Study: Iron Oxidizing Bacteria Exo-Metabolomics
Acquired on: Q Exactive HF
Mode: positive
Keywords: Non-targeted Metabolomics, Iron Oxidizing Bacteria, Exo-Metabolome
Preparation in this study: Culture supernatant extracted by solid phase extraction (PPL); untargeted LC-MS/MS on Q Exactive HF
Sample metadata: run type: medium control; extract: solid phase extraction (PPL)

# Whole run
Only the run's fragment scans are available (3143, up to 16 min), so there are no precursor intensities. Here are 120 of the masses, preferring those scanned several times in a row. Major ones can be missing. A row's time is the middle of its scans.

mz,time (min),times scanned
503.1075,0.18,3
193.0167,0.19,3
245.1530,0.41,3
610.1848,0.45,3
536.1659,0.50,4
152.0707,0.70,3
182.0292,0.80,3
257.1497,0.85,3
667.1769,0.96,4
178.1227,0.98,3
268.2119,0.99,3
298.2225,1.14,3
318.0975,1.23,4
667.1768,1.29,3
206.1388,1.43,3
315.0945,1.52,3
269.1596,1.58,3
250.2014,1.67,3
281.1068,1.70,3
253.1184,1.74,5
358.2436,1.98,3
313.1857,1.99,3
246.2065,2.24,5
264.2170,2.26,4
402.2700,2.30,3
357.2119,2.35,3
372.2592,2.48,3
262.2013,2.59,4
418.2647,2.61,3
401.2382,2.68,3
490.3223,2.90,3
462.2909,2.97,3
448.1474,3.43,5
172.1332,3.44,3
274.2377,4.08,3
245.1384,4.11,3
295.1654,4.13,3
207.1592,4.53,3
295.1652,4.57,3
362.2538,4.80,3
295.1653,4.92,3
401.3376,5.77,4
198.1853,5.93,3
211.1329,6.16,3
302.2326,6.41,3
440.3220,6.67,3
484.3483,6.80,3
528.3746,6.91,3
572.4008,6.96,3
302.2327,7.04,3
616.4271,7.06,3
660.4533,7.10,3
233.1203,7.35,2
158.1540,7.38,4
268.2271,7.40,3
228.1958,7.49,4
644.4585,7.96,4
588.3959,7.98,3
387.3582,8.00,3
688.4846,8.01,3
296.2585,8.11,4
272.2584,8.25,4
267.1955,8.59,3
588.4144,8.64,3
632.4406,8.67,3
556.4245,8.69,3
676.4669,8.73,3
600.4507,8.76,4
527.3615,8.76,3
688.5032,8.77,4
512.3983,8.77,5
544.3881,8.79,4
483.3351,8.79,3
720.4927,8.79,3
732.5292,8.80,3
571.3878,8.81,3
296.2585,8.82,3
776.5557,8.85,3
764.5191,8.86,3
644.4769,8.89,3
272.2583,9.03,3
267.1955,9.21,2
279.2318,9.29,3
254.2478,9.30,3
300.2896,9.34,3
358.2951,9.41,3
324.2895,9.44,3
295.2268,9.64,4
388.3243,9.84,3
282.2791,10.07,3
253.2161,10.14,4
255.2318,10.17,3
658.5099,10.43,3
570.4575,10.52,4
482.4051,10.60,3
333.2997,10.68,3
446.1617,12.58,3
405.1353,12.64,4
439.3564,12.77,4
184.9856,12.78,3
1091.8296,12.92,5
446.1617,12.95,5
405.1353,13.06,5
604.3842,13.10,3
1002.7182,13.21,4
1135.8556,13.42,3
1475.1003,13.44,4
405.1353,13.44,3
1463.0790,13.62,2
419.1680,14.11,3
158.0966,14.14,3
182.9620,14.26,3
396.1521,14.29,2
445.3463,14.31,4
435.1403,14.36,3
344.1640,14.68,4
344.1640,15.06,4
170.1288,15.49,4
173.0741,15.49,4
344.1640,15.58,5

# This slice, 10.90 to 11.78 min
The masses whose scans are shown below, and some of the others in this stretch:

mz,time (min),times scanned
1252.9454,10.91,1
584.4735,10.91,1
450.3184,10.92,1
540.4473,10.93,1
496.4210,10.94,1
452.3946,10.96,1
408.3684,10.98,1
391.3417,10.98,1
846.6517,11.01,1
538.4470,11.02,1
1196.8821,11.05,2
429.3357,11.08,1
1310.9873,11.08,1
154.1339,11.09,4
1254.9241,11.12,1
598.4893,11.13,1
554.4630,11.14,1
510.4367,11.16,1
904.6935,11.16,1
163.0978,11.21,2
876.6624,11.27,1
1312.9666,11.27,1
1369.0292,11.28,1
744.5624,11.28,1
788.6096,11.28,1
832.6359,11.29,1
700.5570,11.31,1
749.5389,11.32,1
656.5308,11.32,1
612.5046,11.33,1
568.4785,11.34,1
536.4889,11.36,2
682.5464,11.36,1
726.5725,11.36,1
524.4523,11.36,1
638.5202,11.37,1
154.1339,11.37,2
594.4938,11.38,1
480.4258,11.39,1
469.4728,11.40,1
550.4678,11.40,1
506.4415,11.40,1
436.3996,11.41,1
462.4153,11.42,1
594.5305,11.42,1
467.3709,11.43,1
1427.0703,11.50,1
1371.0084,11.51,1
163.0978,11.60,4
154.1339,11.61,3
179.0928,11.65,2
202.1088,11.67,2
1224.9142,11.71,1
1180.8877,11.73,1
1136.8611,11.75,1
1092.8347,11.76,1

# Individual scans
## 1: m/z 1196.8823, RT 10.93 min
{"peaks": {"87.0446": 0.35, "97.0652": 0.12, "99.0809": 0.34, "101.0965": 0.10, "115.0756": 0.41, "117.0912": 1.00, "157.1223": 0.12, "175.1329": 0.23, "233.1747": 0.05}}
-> [M+NH4]+ of C60H122O21; best candidate, uncertain: CC(O)COC(C)COC(C)COC(C)COC(C)COC(C)COC(C)COC(C)COC(C)COC(C)COC(C)COC(C)COC(C)COC(C)COC(C)COC(C)COC(C)COC(C)COC(C)COC(C)CO.
Annotated peaks:
- 87.0446 = C4H7O2+
- 97.0652 = C6H9O+
- 99.0809 = C6H11O+
- 101.0965 = C6H13O+
- 115.0756 = C6H11O2+
- 117.0912 = C6H13O2+
- 157.1223 = C9H17O2+
- 175.1329 = C9H19O3+
- 233.1747 = C12H25O4+
Candidates for C60H122O21 [M+NH4]+, with the chance of each:
- CC(O)COC(C)COC(C)COC(C)COC(C)COC(C)COC(C)COC(C)COC(C)COC(C)COC(C)COC(C)COC(C)COC(C)COC(C)COC(C)COC(C)COC(C)COC(C)COC(C)CO: 0.66
- none of these: 0.34

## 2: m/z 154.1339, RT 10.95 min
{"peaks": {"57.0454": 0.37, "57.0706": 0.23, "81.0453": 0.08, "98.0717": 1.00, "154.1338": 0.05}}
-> Likely formula C8H15N3 ([M+H]+, ion C8H16N3+).
Annotated peaks:
- 57.0454 = C2H5N2+ loss of C6H11N
- 57.0706 = C4H9+ loss of C4H7N3
- 81.0453 = C4H5N2+ loss of C4H11N
- 98.0717 = C4H8N3+ loss of C4H8
- 154.1338 = C8H16N3+ (precursor)

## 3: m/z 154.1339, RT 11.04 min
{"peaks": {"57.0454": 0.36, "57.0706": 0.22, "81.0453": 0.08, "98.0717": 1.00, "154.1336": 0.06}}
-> Likely formula C8H15N3 ([M+H]+, ion C8H16N3+).
Annotated peaks:
- 57.0454 = C2H5N2+ loss of C6H11N
- 57.0706 = C4H9+ loss of C4H7N3
- 81.0453 = C4H5N2+ loss of C4H11N
- 98.0717 = C4H8N3+ loss of C4H8
- 154.1336 = C8H16N3+ (precursor)

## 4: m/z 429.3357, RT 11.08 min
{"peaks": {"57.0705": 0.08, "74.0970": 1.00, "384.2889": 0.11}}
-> Fragments with one fitting formula: 74.0970 C4H12N+, 57.0705 C4H9+.

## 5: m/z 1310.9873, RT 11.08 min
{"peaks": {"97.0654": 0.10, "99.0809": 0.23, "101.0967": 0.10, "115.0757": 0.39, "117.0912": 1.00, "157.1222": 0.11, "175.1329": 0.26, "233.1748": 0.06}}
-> Fragments with one fitting formula: 117.0912 C6H13O2+, 115.0757 C6H11O2+, 101.0967 C6H13O+, 99.0809 C6H11O+, 97.0654 C6H9O+.

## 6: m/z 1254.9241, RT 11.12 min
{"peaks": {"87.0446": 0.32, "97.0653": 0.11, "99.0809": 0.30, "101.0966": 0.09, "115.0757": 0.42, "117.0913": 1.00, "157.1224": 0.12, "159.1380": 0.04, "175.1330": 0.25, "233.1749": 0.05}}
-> Likely CC(O)COC(C)COC(C)COC(C)COC(C)COC(C)COC(C)COC(C)COC(C)COC(C)COC(C)COC(C)COC(C)COC(C)COC(C)COC(C)COC(C)COC(C)COC(C)COC(C)COC(C)CO (C63H128O22, [M+NH4]+).
Annotated peaks:
- 87.0446 = C4H7O2+
- 97.0653 = C6H9O+
- 99.0809 = C6H11O+
- 101.0966 = C6H13O+
- 115.0757 = C6H11O2+
- 117.0913 = C6H13O2+
- 157.1224 = C9H17O2+
- 159.1380 = C9H19O2+
- 175.1330 = C9H19O3+
- 233.1749 = C12H25O4+
Candidates for C63H128O22 [M+NH4]+, with the chance of each:
- CC(O)COC(C)COC(C)COC(C)COC(C)COC(C)COC(C)COC(C)COC(C)COC(C)COC(C)COC(C)COC(C)COC(C)COC(C)COC(C)COC(C)COC(C)COC(C)COC(C)COC(C)CO: 0.77
- none of these: 0.23

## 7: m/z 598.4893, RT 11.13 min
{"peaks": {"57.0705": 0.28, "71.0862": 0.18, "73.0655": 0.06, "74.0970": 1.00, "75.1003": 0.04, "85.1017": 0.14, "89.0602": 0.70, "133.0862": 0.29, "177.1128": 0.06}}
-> The ion is C31H68NO9+. Likely class: Organooxygen compounds.
Annotated peaks:
- 57.0705 = C4H9+
- 71.0862 = C5H11+
- 73.0655 = C4H9O+
- 85.1017 = C6H13+

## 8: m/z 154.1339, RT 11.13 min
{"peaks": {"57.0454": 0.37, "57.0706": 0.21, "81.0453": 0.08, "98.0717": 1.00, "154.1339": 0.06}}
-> Likely formula C8H15N3 ([M+H]+, ion C8H16N3+).
Annotated peaks:
- 57.0454 = C2H5N2+ loss of C6H11N
- 57.0706 = C4H9+ loss of C4H7N3
- 81.0453 = C4H5N2+ loss of C4H11N
- 98.0717 = C4H8N3+ loss of C4H8
- 154.1339 = C8H16N3+ (precursor)

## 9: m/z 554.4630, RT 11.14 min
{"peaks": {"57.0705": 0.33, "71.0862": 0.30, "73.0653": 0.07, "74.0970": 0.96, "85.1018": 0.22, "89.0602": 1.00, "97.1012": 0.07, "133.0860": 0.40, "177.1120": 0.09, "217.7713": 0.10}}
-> The ion is C29H64NO8+. Likely class: Organooxygen compounds.
Annotated peaks:
- 57.0705 = C4H9+
- 71.0862 = C5H11+
- 73.0653 = C4H9O+
- 85.1018 = C6H13+
- 97.1012 = C7H13+

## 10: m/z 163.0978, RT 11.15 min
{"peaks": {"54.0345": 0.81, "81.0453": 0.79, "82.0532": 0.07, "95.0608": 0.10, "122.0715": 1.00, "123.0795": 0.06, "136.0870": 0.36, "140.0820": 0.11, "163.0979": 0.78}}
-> The ion is C8H11N4+.
Annotated peaks:
- 54.0345 = C3H4N+
- 81.0453 = C4H5N2+ loss of C4H6N2
- 95.0608 = C5H7N2+ loss of C3H4N2
- 122.0715 = C6H8N3+ loss of C2H3N
- 136.0870 = C7H10N3+ loss of HCN
- 163.0979 = C8H11N4+ (precursor)

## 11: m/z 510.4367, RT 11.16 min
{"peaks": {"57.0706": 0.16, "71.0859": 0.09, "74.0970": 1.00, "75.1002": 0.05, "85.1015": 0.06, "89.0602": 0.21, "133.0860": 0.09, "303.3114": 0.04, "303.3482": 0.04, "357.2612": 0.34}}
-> Ion formula probably C27H60NO7+.
Annotated peaks:
- 57.0706 = C4H9+
- 71.0859 = C5H11+
- 85.1015 = C6H13+

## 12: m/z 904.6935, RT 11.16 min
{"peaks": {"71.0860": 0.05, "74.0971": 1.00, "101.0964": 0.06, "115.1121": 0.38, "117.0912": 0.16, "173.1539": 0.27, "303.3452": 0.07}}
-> Fragments with one fitting formula: 173.1539 C10H21O2+, 117.0912 C6H13O2+, 115.1121 C7H15O+, 101.0964 C6H13O+, 74.0971 C4H12N+, 71.0860 C5H11+.

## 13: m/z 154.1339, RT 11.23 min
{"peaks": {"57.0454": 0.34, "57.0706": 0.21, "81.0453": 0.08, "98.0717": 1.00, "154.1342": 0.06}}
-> Likely formula C8H15N3 ([M+H]+, ion C8H16N3+).
Annotated peaks:
- 57.0454 = C2H5N2+ loss of C6H11N
- 57.0706 = C4H9+ loss of C4H7N3
- 81.0453 = C4H5N2+ loss of C4H11N
- 98.0717 = C4H8N3+ loss of C4H8
- 154.1342 = C8H16N3+ (precursor)

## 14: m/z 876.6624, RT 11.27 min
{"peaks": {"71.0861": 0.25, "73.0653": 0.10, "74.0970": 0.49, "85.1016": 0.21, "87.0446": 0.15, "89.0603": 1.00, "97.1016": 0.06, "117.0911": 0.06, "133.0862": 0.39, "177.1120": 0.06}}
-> The ion is C44H94NO15+. Likely class: Organooxygen compounds.
Annotated peaks:
- 71.0861 = C5H11+
- 73.0653 = C4H9O+
- 85.1016 = C6H13+
- 87.0446 = C4H7O2+
- 89.0603 = C4H9O2+
- 97.1016 = C7H13+
- 117.0911 = C6H13O2+
- 133.0862 = C6H13O3+
- 177.1120 = C8H17O4+

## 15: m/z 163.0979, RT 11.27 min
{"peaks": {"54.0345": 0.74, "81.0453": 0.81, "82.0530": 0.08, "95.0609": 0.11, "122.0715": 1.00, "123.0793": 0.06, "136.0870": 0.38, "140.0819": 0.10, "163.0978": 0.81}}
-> The ion is C8H11N4+.
Annotated peaks:
- 54.0345 = C3H4N+
- 81.0453 = C4H5N2+ loss of C4H6N2
- 95.0609 = C5H7N2+ loss of C3H4N2
- 122.0715 = C6H8N3+ loss of C2H3N
- 136.0870 = C7H10N3+ loss of HCN
- 163.0978 = C8H11N4+ (precursor)

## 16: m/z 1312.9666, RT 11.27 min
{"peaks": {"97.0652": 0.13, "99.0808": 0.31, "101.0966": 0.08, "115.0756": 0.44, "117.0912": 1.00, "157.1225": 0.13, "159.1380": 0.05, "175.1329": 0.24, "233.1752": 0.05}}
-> [M+NH4]+ of C66H134O23; best candidate, uncertain: CC(O)COC(C)COC(C)COC(C)COC(C)COC(C)COC(C)COC(C)COC(C)COC(C)COC(C)COC(C)COC(C)COC(C)COC(C)COC(C)COC(C)COC(C)COC(C)COC(C)COC(C)COC(C)CO.
Annotated peaks:
- 97.0652 = C6H9O+
- 99.0808 = C6H11O+
- 101.0966 = C6H13O+
- 115.0756 = C6H11O2+
- 117.0912 = C6H13O2+
- 157.1225 = C9H17O2+
- 159.1380 = C9H19O2+
- 175.1329 = C9H19O3+
- 233.1752 = C12H25O4+
Candidates for C66H134O23 [M+NH4]+, with the chance of each:
- CC(O)COC(C)COC(C)COC(C)COC(C)COC(C)COC(C)COC(C)COC(C)COC(C)COC(C)COC(C)COC(C)COC(C)COC(C)COC(C)COC(C)COC(C)COC(C)COC(C)COC(C)COC(C)CO: 0.63
- none of these: 0.37

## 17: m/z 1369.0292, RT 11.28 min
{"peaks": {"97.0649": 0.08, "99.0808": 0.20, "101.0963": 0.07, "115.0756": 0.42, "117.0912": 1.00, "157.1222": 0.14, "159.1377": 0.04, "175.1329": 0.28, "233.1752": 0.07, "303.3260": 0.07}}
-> Fragments with one fitting formula: 117.0912 C6H13O2+, 115.0756 C6H11O2+, 101.0963 C6H13O+, 99.0808 C6H11O+, 97.0649 C6H9O+.

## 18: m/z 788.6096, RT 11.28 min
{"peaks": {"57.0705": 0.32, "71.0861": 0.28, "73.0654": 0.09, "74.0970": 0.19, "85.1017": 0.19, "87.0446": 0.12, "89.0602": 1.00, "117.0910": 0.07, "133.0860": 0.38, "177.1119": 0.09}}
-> Likely formula C40H82O13 ([M+NH4]+, ion C40H86NO13+). Likely class: Organooxygen compounds.
Annotated peaks:
- 57.0705 = C4H9+
- 71.0861 = C5H11+
- 73.0654 = C4H9O+
- 85.1017 = C6H13+
- 87.0446 = C4H7O2+
- 89.0602 = C4H9O2+
- 117.0910 = C6H13O2+
- 133.0860 = C6H13O3+
- 177.1119 = C8H17O4+
Candidates for C40H82O13 [M+NH4]+, with the chance of each:
- CCCCCCCCCCCCCCCCOCCOCCOCCOCCOCCOCCOCCOCCOCCOCCOCCOCCO: 0.48
- CCCCCCCCCCCCC(CC)COCCOCCOCCOCCOCCOCCOCCOCCOCCOCCOCCOCCO: 0.03
- none of these: 0.49

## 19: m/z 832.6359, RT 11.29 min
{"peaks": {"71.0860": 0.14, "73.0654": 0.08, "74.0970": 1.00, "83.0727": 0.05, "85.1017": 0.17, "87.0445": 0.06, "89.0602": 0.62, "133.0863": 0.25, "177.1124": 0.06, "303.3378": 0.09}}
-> Ion formula probably C42H90NO14+.
Annotated peaks:
- 71.0860 = C5H11+
- 73.0654 = C4H9O+
- 85.1017 = C6H13+
- 87.0445 = C4H7O2+
- 89.0602 = C4H9O2+
- 133.0863 = C6H13O3+
- 177.1124 = C8H17O4+

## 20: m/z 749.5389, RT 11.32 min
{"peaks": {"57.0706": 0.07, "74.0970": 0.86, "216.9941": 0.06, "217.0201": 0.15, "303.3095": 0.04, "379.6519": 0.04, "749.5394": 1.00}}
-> Ion formula probably C38H78NaO12+. This ion alone may not settle the call.

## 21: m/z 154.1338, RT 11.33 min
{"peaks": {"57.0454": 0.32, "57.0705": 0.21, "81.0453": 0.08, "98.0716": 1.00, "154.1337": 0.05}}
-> Likely formula C8H15N3 ([M+H]+, ion C8H16N3+).
Annotated peaks:
- 57.0454 = C2H5N2+ loss of C6H11N
- 57.0705 = C4H9+ loss of C4H7N3
- 81.0453 = C4H5N2+ loss of C4H11N
- 98.0716 = C4H8N3+ loss of C4H8
- 154.1337 = C8H16N3+ (precursor)

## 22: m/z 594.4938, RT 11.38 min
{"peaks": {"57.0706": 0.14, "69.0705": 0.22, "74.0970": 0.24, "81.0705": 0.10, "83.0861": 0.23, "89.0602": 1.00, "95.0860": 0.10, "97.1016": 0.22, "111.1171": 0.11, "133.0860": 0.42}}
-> The ion is C32H68NO8+. Likely class: Organooxygen compounds.
Annotated peaks:
- 57.0706 = C4H9+
- 69.0705 = C5H9+
- 81.0705 = C6H9+
- 83.0861 = C6H11+
- 95.0860 = C7H11+
- 97.1016 = C7H13+
- 111.1171 = C8H15+

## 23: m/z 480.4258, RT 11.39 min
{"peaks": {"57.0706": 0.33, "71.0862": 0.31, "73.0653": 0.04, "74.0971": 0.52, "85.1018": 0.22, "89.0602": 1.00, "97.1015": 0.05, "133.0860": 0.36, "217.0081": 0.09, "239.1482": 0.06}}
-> The ion is C26H58NO6+. Likely class: Organooxygen compounds.
Annotated peaks:
- 57.0706 = C4H9+
- 71.0862 = C5H11+
- 73.0653 = C4H9O+
- 85.1018 = C6H13+
- 97.1015 = C7H13+

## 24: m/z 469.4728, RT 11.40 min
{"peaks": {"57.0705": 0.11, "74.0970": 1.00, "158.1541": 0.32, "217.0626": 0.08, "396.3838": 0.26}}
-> Tentative formulas, best first: C29H61N2O2+, score 0.78. The first would be C29H60N2O2 as [M+H]+. Assuming C29H61N2O2+: fragments: 158.1541 C9H20NO+, 74.0970 C4H12N+, 57.0705 C4H9+.

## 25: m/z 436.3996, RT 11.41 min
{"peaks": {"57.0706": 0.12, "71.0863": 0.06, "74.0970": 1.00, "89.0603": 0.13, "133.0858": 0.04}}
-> Ion formula probably C24H54NO5+. Likely class: Organooxygen compounds.
Annotated peaks:
- 57.0706 = C4H9+
- 71.0863 = C5H11+

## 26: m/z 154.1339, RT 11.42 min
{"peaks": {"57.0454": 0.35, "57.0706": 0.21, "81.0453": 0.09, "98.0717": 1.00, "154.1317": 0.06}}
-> Likely formula C8H15N3 ([M+H]+, ion C8H16N3+).
Annotated peaks:
- 57.0454 = C2H5N2+ loss of C6H11N
- 57.0706 = C4H9+ loss of C4H7N3
- 81.0453 = C4H5N2+ loss of C4H11N
- 98.0717 = C4H8N3+ loss of C4H8

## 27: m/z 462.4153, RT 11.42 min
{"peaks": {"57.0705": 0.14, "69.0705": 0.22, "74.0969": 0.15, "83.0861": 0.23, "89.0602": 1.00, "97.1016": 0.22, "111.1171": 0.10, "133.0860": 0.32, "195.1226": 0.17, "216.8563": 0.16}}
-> Tentatively 2-[2-[2-(2-octadec-9-enoxyethoxy)ethoxy]ethoxy]ethanol, CCCCCCCCC=CCCCCCCCCOCCOCCOCCOCCO or a related isomer (C26H52O5, [M+NH4]+). Likely class: Organooxygen compounds.
Annotated peaks:
- 57.0705 = C4H9+
- 69.0705 = C5H9+
- 83.0861 = C6H11+
- 97.1016 = C7H13+
- 111.1171 = C8H15+
- 195.1226 = C8H19O5+

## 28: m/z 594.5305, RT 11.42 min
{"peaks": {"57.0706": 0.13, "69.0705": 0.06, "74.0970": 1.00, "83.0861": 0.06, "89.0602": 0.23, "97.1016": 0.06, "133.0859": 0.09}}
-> Ion formula probably C33H72NO7+.
Annotated peaks:
- 57.0706 = C4H9+
- 69.0705 = C5H9+
- 83.0861 = C6H11+
- 97.1016 = C7H13+

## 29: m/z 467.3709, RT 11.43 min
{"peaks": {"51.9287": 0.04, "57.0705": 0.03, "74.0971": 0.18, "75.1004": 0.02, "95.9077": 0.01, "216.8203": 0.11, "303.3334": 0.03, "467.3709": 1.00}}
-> Appears at about the same time as scan 27, and together they fit one molecule, C26H52O5, as [M+NH4]+ there and [M+Na]+ here. So this ion is probably C26H52NaO5+.

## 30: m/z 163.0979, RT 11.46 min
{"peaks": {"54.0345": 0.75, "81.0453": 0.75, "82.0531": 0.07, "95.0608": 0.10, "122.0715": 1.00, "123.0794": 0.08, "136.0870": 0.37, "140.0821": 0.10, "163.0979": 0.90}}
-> The ion is C8H11N4+.
Annotated peaks:
- 54.0345 = C3H4N+
- 81.0453 = C4H5N2+ loss of C4H6N2
- 95.0608 = C5H7N2+ loss of C3H4N2
- 122.0715 = C6H8N3+ loss of C2H3N
- 136.0870 = C7H10N3+ loss of HCN
- 163.0979 = C8H11N4+ (precursor)

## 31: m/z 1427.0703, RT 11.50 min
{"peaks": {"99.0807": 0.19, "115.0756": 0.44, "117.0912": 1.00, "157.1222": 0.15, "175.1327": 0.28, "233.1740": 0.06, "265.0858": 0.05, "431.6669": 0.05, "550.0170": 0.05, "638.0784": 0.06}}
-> Fragments with one fitting formula: 117.0912 C6H13O2+, 115.0756 C6H11O2+, 99.0807 C6H11O+.

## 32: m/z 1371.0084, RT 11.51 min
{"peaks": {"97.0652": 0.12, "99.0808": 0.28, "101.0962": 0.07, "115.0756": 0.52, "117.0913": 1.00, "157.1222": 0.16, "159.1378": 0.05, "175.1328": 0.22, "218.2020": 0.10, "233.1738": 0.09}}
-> Likely CC(O)COC(C)COC(C)COC(C)COC(C)COC(C)COC(C)COC(C)COC(C)COC(C)COC(C)COC(C)COC(C)COC(C)COC(C)COC(C)COC(C)COC(C)COC(C)COC(C)COC(C)COC(C)COC(C)CO (C69H140O24, [M+NH4]+).
Annotated peaks:
- 97.0652 = C6H9O+
- 99.0808 = C6H11O+
- 101.0962 = C6H13O+
- 115.0756 = C6H11O2+
- 117.0913 = C6H13O2+
- 157.1222 = C9H17O2+
- 159.1378 = C9H19O2+
- 175.1328 = C9H19O3+
Candidates for C69H140O24 [M+NH4]+, with the chance of each:
- CC(O)COC(C)COC(C)COC(C)COC(C)COC(C)COC(C)COC(C)COC(C)COC(C)COC(C)COC(C)COC(C)COC(C)COC(C)COC(C)COC(C)COC(C)COC(C)COC(C)COC(C)COC(C)COC(C)CO: 0.71
- none of these: 0.29

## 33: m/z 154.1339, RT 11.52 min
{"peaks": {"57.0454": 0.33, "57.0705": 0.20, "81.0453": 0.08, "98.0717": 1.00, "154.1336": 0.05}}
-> Likely formula C8H15N3 ([M+H]+, ion C8H16N3+).
Annotated peaks:
- 57.0454 = C2H5N2+ loss of C6H11N
- 57.0705 = C4H9+ loss of C4H7N3
- 81.0453 = C4H5N2+ loss of C4H11N
- 98.0717 = C4H8N3+ loss of C4H8
- 154.1336 = C8H16N3+ (precursor)

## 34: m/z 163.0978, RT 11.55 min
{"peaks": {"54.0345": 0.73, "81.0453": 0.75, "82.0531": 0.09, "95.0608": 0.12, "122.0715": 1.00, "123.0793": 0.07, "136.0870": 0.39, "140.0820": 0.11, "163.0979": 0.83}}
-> The ion is C8H11N4+.
Annotated peaks:
- 54.0345 = C3H4N+
- 81.0453 = C4H5N2+ loss of C4H6N2
- 95.0608 = C5H7N2+ loss of C3H4N2
- 122.0715 = C6H8N3+ loss of C2H3N
- 136.0870 = C7H10N3+ loss of HCN
- 163.0979 = C8H11N4+ (precursor)

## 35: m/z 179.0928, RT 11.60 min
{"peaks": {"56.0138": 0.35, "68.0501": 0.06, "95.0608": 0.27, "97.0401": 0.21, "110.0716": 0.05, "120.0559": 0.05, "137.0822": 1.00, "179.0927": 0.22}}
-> Likely formula C8H10N4O ([M+H]+, ion C8H11N4O+). Likely class: Azoles.
Annotated peaks:
- 56.0138 = C2H2NO+
- 68.0501 = C4H6N+
- 95.0608 = C5H7N2+ loss of C3H4N2O
- 97.0401 = C4H5N2O+ loss of C4H6N2
- 110.0716 = C5H8N3+ loss of C3H3NO
- 120.0559 = C6H6N3+ loss of C2H5NO
- 137.0822 = C6H9N4+ loss of C2H2O
- 179.0927 = C8H11N4O+ (precursor)
Candidates for C8H10N4O [M+H]+, with the chance of each:
- 5-methyl-3-[(4-methylpyrazol-1-yl)methyl]-1,2,4-oxadiazole, Cc1cnn(Cc2noc(C)n2)c1: 0.11
- 5-methyl-3-[(5-methylpyrazol-1-yl)methyl]-1,2,4-oxadiazole, Cc1nc(Cn2nccc2C)no1: 0.05
- 5-methyl-3-[(3-methylpyrazol-1-yl)methyl]-1,2,4-oxadiazole, Cc1ccn(Cc2noc(C)n2)n1: 0.04
- none of these: 0.80

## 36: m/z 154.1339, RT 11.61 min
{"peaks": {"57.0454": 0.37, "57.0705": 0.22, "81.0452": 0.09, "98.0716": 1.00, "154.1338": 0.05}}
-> Likely formula C8H15N3 ([M+H]+, ion C8H16N3+).
Annotated peaks:
- 57.0454 = C2H5N2+ loss of C6H11N
- 57.0705 = C4H9+ loss of C4H7N3
- 81.0452 = C4H5N2+ loss of C4H11N
- 98.0716 = C4H8N3+ loss of C4H8
- 154.1338 = C8H16N3+ (precursor)

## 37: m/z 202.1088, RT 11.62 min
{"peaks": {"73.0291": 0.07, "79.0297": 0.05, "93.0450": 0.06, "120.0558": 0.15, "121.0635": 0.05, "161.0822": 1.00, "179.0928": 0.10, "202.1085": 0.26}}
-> The ion is C10H12N5+.
Annotated peaks:
- 79.0297 = C4H3N2+
- 93.0450 = C5H5N2+
- 120.0558 = C6H6N3+ loss of C4H6N2
- 161.0822 = C8H9N4+ loss of C2H3N
- 202.1085 = C10H12N5+ (precursor)

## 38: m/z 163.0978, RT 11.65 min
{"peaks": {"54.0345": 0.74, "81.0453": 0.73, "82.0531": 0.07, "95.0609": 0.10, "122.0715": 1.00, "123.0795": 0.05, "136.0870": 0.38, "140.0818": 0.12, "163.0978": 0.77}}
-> The ion is C8H11N4+.
Annotated peaks:
- 54.0345 = C3H4N+
- 81.0453 = C4H5N2+ loss of C4H6N2
- 95.0609 = C5H7N2+ loss of C3H4N2
- 122.0715 = C6H8N3+ loss of C2H3N
- 136.0870 = C7H10N3+ loss of HCN
- 163.0978 = C8H11N4+ (precursor)

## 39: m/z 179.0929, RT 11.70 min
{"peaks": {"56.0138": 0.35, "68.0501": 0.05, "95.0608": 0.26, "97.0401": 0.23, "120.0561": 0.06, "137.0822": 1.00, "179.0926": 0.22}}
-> Likely formula C8H10N4O ([M+H]+, ion C8H11N4O+). Likely class: Azoles.
Annotated peaks:
- 56.0138 = C2H2NO+
- 68.0501 = C4H6N+
- 95.0608 = C5H7N2+ loss of C3H4N2O
- 97.0401 = C4H5N2O+ loss of C4H6N2
- 120.0561 = C6H6N3+ loss of C2H5NO
- 137.0822 = C6H9N4+ loss of C2H2O
- 179.0926 = C8H11N4O+ (precursor)
Candidates for C8H10N4O [M+H]+, with the chance of each:
- 5-methyl-3-[(4-methylpyrazol-1-yl)methyl]-1,2,4-oxadiazole, Cc1cnn(Cc2noc(C)n2)c1: 0.11
- 5-methyl-3-[(5-methylpyrazol-1-yl)methyl]-1,2,4-oxadiazole, Cc1nc(Cn2nccc2C)no1: 0.05
- 5-methyl-3-[(3-methylpyrazol-1-yl)methyl]-1,2,4-oxadiazole, Cc1ccn(Cc2noc(C)n2)n1: 0.04
- none of these: 0.80

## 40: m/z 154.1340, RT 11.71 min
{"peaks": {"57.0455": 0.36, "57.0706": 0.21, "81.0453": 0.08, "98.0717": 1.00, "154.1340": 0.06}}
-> Likely formula C8H15N3 ([M+H]+, ion C8H16N3+).
Annotated peaks:
- 57.0455 = C2H5N2+ loss of C6H11N
- 57.0706 = C4H9+ loss of C4H7N3
- 81.0453 = C4H5N2+ loss of C4H11N
- 98.0717 = C4H8N3+ loss of C4H8
- 154.1340 = C8H16N3+ (precursor)

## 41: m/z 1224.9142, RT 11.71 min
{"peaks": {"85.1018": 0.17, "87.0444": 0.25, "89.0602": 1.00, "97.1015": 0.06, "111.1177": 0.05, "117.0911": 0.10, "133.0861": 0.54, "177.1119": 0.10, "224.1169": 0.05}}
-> Fragments with one fitting formula: 133.0861 C6H13O3+, 117.0911 C6H13O2+, 97.1015 C7H13+, 89.0602 C4H9O2+, 87.0444 C4H7O2+, 85.1018 C6H13+.

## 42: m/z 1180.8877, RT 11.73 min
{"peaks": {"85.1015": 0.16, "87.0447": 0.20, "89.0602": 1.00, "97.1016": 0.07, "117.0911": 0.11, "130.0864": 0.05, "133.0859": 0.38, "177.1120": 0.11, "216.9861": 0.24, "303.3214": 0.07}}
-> Fragments with one fitting formula: 133.0859 C6H13O3+, 130.0864 C6H12NO2+, 117.0911 C6H13O2+, 97.1016 C7H13+, 89.0602 C4H9O2+, 87.0447 C4H7O2+, 85.1015 C6H13+.

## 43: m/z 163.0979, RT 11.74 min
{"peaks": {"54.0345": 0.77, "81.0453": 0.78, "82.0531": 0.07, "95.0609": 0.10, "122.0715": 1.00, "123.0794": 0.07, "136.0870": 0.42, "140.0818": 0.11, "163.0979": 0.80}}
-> The ion is C8H11N4+.
Annotated peaks:
- 54.0345 = C3H4N+
- 81.0453 = C4H5N2+ loss of C4H6N2
- 95.0609 = C5H7N2+ loss of C3H4N2
- 122.0715 = C6H8N3+ loss of C2H3N
- 136.0870 = C7H10N3+ loss of HCN
- 163.0979 = C8H11N4+ (precursor)

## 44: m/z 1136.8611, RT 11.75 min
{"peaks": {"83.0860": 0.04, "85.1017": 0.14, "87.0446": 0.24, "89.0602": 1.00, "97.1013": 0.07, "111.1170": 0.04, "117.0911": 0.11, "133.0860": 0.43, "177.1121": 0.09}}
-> Fragments with one fitting formula: 133.0860 C6H13O3+, 117.0911 C6H13O2+, 97.1013 C7H13+, 89.0602 C4H9O2+, 87.0446 C4H7O2+, 85.1017 C6H13+.

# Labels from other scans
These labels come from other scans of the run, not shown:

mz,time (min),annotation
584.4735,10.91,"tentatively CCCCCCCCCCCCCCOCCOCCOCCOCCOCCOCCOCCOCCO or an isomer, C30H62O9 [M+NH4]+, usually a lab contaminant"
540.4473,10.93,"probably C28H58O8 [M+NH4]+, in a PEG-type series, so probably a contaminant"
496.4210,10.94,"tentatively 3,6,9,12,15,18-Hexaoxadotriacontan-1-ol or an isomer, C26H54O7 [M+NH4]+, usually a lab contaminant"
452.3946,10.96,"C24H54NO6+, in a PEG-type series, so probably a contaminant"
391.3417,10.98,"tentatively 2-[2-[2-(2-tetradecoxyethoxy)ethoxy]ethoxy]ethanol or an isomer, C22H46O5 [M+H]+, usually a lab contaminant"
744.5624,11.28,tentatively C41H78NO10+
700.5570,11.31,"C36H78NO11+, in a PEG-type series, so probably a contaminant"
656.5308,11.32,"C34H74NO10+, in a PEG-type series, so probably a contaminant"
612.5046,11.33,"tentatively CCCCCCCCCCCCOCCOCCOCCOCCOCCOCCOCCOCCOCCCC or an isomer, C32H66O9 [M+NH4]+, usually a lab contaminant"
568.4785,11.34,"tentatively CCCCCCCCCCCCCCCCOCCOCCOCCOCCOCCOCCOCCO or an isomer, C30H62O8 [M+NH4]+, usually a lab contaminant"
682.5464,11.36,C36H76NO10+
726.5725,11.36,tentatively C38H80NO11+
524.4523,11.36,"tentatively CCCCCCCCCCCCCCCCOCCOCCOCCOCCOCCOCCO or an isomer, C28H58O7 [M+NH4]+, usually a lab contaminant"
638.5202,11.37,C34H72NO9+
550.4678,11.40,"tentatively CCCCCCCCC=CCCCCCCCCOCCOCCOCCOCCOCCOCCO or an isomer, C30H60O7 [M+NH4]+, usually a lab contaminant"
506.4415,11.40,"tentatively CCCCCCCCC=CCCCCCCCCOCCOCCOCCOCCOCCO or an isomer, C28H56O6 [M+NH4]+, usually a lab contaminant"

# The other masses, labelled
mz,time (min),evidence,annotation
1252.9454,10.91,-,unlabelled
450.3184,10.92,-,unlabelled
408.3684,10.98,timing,"probably [M+NH4]+ of the molecule that gives 391.3417 (C22H46O5), usually a lab contaminant"
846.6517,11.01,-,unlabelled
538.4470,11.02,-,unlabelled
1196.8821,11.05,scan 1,"tentatively CC(O)COC(C)COC(C)COC(C)COC(C)COC(C)COC(C)COC(C)COC(C)COC(C)COC(C)COC(C)COC(C)COC(C)COC(C)COC(C)COC(C)COC(C)COC(C)COC(C)CO, C60H122O21 [M+NH4]+, usually a lab contaminant"
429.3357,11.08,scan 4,unlabelled
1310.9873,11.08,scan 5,unlabelled
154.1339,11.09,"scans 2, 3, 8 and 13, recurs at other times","probably C8H15N3 [M+H]+ (perhaps background, or a peak's tail)"
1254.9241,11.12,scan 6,"likely CC(O)COC(C)COC(C)COC(C)COC(C)COC(C)COC(C)COC(C)COC(C)COC(C)COC(C)COC(C)COC(C)COC(C)COC(C)COC(C)COC(C)COC(C)COC(C)COC(C)COC(C)CO, C63H128O22 [M+NH4]+, usually a lab contaminant"
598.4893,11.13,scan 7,C31H68NO9+
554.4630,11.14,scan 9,C29H64NO8+
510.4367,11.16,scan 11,tentatively C27H60NO7+
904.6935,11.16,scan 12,unlabelled
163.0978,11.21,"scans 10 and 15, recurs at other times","C8H11N4+ (perhaps background, or a peak's tail)"
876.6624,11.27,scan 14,C44H94NO15+
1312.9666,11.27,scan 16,"tentatively CC(O)COC(C)COC(C)COC(C)COC(C)COC(C)COC(C)COC(C)COC(C)COC(C)COC(C)COC(C)COC(C)COC(C)COC(C)COC(C)COC(C)COC(C)COC(C)COC(C)COC(C)COC(C)CO, C66H134O23 [M+NH4]+, usually a lab contaminant"
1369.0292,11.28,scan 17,unlabelled
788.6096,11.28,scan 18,probably C40H82O13 [M+NH4]+
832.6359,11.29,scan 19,tentatively C42H90NO14+
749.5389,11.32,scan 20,tentatively C38H78NaO12+
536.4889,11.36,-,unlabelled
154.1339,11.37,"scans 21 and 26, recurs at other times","probably C8H15N3 [M+H]+ (perhaps background, or a peak's tail)"
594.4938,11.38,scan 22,C32H68NO8+
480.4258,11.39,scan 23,"C26H58NO6+, in a PEG-type series, so probably a contaminant"
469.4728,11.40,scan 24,unlabelled
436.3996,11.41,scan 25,"tentatively C24H54NO5+, in a PEG-type series, so probably a contaminant"
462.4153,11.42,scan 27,"tentatively 2-[2-[2-(2-octadec-9-enoxyethoxy)ethoxy]ethoxy]ethanol or an isomer, C26H52O5 [M+NH4]+, usually a lab contaminant"
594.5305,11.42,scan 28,tentatively C33H72NO7+
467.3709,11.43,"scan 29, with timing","probably [M+Na]+ of the molecule that gives 462.4153 (C26H52O5), usually a lab contaminant"
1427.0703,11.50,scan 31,unlabelled
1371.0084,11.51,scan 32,"likely CC(O)COC(C)COC(C)COC(C)COC(C)COC(C)COC(C)COC(C)COC(C)COC(C)COC(C)COC(C)COC(C)COC(C)COC(C)COC(C)COC(C)COC(C)COC(C)COC(C)COC(C)COC(C)COC(C)CO, C69H140O24 [M+NH4]+, usually a lab contaminant"
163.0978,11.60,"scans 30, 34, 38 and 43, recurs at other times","C8H11N4+ (perhaps background, or a peak's tail)"
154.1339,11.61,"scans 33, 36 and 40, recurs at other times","probably C8H15N3 [M+H]+ (perhaps background, or a peak's tail)"
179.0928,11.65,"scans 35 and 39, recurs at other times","probably C8H10N4O [M+H]+ (perhaps background, or a peak's tail)"
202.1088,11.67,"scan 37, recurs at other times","C10H12N5+ (perhaps background, or a peak's tail)"
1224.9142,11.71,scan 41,unlabelled
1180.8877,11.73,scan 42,unlabelled
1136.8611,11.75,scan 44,unlabelled
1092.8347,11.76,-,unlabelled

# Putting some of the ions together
- At 10.98 min, 2 masses probably come from one molecule, tentatively 2-[2-[2-(2-tetradecoxyethoxy)ethoxy]ethoxy]ethanol or an isomer (C22H46O5), usually a lab contaminant: 391.3417 [M+H]+ and 408.3684 [M+NH4]+.
- At 11.42 min, 2 masses probably come from one molecule, tentatively 2-[2-[2-(2-octadec-9-enoxyethoxy)ethoxy]ethoxy]ethanol or an isomer (C26H52O5), usually a lab contaminant: 462.4153 [M+NH4]+ and 467.3709 [M+Na]+.